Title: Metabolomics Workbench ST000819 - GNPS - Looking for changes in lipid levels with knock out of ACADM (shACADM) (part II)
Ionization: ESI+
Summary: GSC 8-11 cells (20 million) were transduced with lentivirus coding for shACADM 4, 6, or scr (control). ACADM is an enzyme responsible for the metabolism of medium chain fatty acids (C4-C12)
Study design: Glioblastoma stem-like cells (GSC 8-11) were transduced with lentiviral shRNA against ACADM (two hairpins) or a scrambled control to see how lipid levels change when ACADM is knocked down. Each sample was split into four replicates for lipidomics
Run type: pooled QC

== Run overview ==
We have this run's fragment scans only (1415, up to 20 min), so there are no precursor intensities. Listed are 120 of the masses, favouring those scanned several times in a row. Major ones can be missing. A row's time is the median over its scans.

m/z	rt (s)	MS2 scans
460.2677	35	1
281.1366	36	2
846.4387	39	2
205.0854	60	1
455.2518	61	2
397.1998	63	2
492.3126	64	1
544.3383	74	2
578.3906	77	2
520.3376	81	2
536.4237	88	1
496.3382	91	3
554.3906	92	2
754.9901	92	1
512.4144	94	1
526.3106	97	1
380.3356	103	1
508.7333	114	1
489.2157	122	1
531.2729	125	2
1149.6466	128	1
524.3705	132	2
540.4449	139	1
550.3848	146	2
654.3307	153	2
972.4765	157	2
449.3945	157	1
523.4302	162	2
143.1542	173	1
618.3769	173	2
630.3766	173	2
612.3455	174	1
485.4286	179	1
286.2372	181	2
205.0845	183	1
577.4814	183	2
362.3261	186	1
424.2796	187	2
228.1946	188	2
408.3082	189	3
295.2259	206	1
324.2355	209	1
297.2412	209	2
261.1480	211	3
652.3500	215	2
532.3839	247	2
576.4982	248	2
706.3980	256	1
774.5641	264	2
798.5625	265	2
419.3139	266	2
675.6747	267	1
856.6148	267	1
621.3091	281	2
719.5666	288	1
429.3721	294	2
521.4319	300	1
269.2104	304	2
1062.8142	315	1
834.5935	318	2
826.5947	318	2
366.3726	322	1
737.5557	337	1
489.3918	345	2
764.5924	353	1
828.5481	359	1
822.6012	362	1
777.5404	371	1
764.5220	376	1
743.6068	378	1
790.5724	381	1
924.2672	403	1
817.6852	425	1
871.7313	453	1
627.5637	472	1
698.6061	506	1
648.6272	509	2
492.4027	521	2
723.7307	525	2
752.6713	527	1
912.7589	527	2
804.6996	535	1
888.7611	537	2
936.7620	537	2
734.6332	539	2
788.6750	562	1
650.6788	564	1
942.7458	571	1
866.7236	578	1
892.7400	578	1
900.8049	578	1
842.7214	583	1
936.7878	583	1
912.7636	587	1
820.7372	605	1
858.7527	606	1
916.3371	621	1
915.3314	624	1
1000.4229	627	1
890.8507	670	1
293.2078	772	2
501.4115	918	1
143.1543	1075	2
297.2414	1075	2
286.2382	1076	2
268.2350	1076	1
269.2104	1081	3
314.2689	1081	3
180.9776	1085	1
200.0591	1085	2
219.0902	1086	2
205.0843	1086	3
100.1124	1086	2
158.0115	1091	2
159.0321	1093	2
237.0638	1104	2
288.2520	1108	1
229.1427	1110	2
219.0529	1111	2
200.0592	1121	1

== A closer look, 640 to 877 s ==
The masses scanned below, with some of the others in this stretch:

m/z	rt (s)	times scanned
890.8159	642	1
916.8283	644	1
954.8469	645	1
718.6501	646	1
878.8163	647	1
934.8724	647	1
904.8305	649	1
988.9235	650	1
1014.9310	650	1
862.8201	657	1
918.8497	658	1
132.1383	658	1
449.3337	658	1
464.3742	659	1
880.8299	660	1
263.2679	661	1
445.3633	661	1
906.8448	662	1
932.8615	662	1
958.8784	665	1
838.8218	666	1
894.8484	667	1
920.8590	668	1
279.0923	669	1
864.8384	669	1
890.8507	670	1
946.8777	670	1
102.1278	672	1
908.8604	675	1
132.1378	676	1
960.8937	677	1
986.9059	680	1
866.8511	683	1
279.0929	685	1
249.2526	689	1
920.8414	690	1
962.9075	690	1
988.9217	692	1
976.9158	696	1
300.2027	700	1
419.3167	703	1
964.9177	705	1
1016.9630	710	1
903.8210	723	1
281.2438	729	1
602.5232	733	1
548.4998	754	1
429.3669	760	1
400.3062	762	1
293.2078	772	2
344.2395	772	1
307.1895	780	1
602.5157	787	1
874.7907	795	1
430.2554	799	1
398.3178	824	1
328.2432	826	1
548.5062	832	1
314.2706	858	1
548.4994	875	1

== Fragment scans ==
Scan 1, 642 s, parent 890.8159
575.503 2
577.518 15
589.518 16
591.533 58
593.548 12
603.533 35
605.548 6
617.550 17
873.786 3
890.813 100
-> Peaks explained: 603.533 C39H71O4+, 591.533 C38H71O4+. Level 3: TG 53:2 | C56H104O6 | [M+NH4]+.

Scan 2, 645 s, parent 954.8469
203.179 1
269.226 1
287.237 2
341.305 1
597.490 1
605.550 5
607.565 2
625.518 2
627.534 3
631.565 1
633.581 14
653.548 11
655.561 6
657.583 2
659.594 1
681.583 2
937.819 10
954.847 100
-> [M+NH4]+ of TG 58:5, C61H108O6 (rule-based lipid annotation). Sum composition; the individual chains are not resolved.

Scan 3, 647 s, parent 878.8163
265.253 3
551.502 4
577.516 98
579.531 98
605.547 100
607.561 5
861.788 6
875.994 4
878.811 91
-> Fragment formulas: 861.788 C55H105O6+, 551.502 C35H67O4+. triacylglycerol; TG 52:1; C55H104O6; [M+NH4]+.

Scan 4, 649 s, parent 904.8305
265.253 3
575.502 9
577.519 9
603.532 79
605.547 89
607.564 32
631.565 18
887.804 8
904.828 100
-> Level 3: TG 54:2 | C57H106O6 | [M+NH4]+. Only the total of carbons and double bonds is known.

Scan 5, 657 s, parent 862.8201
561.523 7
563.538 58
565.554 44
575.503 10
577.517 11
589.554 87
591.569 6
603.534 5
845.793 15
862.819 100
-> C55H104O5, seen as [M+NH4]+: TG O-52:2. Only the total of carbons and double bonds is known.

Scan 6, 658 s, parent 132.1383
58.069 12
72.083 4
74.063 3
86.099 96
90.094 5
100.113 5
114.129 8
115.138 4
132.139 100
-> Composition C7H18NO+; not identified further. A better scan would help confirm this. Some main peaks are unassigned, so the spectrum may be mixed.

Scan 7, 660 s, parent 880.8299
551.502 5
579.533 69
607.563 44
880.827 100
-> Fragments: 607.563 C39H75O4+, 579.533 C37H71O4+, 551.502 C35H67O4+. Level 3: TG 52:0 | C55H106O6 | [M+NH4]+.

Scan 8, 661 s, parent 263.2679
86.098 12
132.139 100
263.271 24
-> Tentative composition C14H35N2O2+. Another ion of the same compound would help confirm this. Confidence 0.65.

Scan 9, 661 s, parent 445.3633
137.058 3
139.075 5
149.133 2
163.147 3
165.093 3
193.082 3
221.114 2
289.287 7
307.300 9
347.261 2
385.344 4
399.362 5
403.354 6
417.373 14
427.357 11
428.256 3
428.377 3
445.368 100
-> Mass differences fit C2H2O to 403.354, C2H4O2 to 385.344. Small ions: 149.133 C11H17+. Ranked ion formulas (unconfirmed): C27H50NaO3+ 0.12. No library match.

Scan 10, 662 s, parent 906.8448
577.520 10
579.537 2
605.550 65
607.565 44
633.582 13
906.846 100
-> Lipid: TG 54:1 (C57H108O6, [M+NH4]+). Sum composition; the individual chains are not resolved.

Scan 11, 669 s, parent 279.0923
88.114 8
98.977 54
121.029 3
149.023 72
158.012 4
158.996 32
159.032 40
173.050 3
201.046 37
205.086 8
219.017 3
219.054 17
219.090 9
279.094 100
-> Mass differences fit C6H6 to 201.046. Composition C18H16OP+; not identified further. Some main peaks are unassigned, so the spectrum may be mixed.

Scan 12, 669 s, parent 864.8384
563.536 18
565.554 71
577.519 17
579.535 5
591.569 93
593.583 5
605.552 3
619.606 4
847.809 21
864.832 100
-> No formula scored well. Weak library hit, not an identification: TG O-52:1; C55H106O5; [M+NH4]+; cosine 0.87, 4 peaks. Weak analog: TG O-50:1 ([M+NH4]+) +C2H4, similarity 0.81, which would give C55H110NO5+.

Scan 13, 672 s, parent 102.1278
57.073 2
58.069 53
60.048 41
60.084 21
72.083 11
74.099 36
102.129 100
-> Tentative composition C6H16N+. Some main peaks are unassigned, so the spectrum may be mixed.

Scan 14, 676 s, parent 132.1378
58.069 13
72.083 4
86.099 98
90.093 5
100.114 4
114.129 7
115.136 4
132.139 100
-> Composition C7H18NO+; not identified further. A better scan would help confirm this. Some main peaks are unassigned, so the spectrum may be mixed.

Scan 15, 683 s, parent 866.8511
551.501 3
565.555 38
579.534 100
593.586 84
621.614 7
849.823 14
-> No formula scored well. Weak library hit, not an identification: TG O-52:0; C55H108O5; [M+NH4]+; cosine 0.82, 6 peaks.

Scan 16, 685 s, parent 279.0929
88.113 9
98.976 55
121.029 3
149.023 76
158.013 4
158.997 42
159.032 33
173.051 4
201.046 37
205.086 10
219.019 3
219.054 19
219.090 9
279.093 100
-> Mass differences fit C6H6 to 201.046. Composition C18H16OP+; not identified further. Some main peaks are unassigned, so the spectrum may be mixed.

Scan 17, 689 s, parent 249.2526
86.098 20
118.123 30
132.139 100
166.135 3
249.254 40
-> Small ions: 132.139 C7H18NO+, 118.123 C6H16NO+. No formula scored well. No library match.

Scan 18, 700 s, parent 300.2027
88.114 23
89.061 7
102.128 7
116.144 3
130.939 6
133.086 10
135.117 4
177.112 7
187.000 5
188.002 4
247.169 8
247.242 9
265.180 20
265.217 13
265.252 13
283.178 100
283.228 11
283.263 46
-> Mass differences fit NH3 to 283.178. Small ions: 102.128 C6H16N+. No formula scored well. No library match.

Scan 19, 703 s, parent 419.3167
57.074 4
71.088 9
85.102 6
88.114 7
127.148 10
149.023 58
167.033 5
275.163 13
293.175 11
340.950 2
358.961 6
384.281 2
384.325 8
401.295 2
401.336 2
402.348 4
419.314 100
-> Small ions: 127.148 C9H19+, 85.102 C6H13+. No formula scored well. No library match.

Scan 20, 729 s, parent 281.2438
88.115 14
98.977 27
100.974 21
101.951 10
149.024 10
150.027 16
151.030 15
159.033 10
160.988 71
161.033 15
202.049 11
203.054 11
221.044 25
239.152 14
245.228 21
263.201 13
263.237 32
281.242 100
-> No formula scored well. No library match.

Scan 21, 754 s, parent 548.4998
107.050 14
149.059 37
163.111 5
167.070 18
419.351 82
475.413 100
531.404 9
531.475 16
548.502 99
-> Mass differences fit NH3 to 531.475. Likely Irganox 1076, CCCCCCCCCCCCCCCCCCOC(=O)CCc1cc(C(C)(C)C)c(O)c(C(C)(C)C)c1 or a close isomer (C35H62O3, [M+NH4]+). Confidence 0.87.
Structure candidates for C35H62O3 [M+NH4]+, most likely first: 39% Irganox 1076, CCCCCCCCCCCCCCCCCCOC(=O)CCc1cc(C(C)(C)C)c(O)c(C(C)(C)C)c1 | 3% octadecyl 3-(2,3-ditert-butyl-4-hydroxyphenyl)propanoate, CCCCCCCCCCCCCCCCCCOC(=O)CCc1ccc(O)c(C(C)(C)C)c1C(C)(C)C | 58% other

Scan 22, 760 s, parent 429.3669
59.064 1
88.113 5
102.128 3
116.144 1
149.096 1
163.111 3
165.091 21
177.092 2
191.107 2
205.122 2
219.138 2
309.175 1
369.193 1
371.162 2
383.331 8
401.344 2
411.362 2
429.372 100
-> Small ions: 116.144 C7H18N+, 102.128 C6H16N+. No formula scored well. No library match.

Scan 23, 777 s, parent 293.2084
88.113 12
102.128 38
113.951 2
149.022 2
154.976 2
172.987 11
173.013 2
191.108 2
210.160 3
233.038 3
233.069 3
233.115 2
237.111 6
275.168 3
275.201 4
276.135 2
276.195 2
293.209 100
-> Tentative composition C16H30NaO3+. Another ion of the same compound would help confirm this.

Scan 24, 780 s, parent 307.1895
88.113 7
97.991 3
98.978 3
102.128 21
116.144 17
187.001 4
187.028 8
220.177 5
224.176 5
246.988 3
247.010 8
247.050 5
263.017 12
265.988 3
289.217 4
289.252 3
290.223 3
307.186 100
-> Small ions: 116.144 C7H18N+, 102.128 C6H16N+. No formula scored well. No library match.

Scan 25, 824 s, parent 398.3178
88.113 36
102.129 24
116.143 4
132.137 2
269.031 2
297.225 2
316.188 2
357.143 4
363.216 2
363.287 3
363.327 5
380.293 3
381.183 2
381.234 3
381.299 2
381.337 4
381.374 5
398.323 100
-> Small ions: 116.143 C7H18N+, 102.129 C6H16N+. No formula scored well. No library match.

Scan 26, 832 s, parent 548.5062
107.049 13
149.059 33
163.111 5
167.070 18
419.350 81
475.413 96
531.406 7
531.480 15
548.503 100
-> Mass differences fit NH3 to 531.480. Likely Irganox 1076, CCCCCCCCCCCCCCCCCCOC(=O)CCc1cc(C(C)(C)C)c(O)c(C(C)(C)C)c1 or a close isomer (C35H62O3, [M+NH4]+). Confidence 0.90. Likely class: Fatty Acyls.
Structure candidates for C35H62O3 [M+NH4]+, most likely first: 41% Irganox 1076, CCCCCCCCCCCCCCCCCCOC(=O)CCc1cc(C(C)(C)C)c(O)c(C(C)(C)C)c1 | 59% other

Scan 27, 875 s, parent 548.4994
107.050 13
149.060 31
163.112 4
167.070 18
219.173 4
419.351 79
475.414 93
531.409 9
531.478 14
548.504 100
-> Peaks explained: 475.414 C31H55O3+, 419.351 C27H47O3+. Likely Irganox 1076, CCCCCCCCCCCCCCCCCCOC(=O)CCc1cc(C(C)(C)C)c(O)c(C(C)(C)C)c1 or a close isomer (C35H62O3, [M+NH4]+). Confidence 0.87.
Structure candidates for C35H62O3 [M+NH4]+, most likely first: 39% Irganox 1076, CCCCCCCCCCCCCCCCCCOC(=O)CCc1cc(C(C)(C)C)c(O)c(C(C)(C)C)c1 | 3% octadecyl 3-(2,3-ditert-butyl-4-hydroxyphenyl)propanoate, CCCCCCCCCCCCCCCCCCOC(=O)CCc1ccc(O)c(C(C)(C)C)c1C(C)(C)C | 58% other

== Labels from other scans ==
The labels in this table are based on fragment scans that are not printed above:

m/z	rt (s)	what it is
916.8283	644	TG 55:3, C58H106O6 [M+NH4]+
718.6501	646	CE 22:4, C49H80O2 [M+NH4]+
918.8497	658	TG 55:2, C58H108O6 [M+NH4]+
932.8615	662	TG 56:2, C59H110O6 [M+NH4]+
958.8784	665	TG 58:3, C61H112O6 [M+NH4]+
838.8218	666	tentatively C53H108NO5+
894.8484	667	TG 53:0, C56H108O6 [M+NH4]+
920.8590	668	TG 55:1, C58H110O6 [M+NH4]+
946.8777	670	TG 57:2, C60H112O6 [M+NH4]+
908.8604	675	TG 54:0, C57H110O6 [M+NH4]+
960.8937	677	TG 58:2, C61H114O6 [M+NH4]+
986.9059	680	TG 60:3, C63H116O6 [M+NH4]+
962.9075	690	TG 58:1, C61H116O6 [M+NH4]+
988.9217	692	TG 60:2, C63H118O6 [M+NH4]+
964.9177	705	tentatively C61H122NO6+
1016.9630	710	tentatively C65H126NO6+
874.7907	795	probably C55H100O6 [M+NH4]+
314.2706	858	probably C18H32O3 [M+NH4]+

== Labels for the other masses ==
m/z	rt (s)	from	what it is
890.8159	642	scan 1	TG 53:2, C56H104O6 [M+NH4]+
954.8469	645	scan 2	TG 58:5, C61H108O6 [M+NH4]+
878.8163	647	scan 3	TG 52:1, C55H104O6 [M+NH4]+
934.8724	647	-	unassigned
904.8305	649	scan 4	TG 54:2, C57H106O6 [M+NH4]+
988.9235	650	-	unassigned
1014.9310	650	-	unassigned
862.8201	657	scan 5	putatively TG O-52:2, C55H104O5 [M+NH4]+
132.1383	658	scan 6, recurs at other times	probably C7H18NO+ (the spectrum may be mixed) (perhaps background, or a peak's tail)
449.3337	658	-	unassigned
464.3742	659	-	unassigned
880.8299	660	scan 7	TG 52:0, C55H106O6 [M+NH4]+
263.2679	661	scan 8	tentatively C14H35N2O2+
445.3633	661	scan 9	unassigned
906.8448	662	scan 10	TG 54:1, C57H108O6 [M+NH4]+
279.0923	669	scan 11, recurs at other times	probably C18H16OP+ (the spectrum may be mixed) (perhaps background, or a peak's tail)
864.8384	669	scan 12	unassigned
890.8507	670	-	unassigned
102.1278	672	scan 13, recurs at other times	tentatively C6H16N+ (the spectrum may be mixed) (perhaps background, or a peak's tail)
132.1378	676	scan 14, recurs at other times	probably C7H18NO+ (the spectrum may be mixed) (perhaps background, or a peak's tail)
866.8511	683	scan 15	unassigned
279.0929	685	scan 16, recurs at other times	probably C18H16OP+ (the spectrum may be mixed) (perhaps background, or a peak's tail)
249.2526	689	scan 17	unassigned
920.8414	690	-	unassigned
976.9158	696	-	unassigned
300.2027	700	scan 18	unassigned
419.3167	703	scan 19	unassigned
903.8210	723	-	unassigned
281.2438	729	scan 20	unassigned
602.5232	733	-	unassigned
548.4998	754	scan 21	likely Irganox 1076 or an isomer, C35H62O3 [M+NH4]+, usually a lab contaminant
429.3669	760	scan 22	unassigned
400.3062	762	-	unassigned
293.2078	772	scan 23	tentatively C16H30NaO3+
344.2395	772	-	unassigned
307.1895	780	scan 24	unassigned
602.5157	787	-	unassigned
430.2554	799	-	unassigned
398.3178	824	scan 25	unassigned
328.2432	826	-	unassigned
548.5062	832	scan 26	likely Irganox 1076 or an isomer, C35H62O3 [M+NH4]+, usually a lab contaminant
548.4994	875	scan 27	likely Irganox 1076 or an isomer, C35H62O3 [M+NH4]+, usually a lab contaminant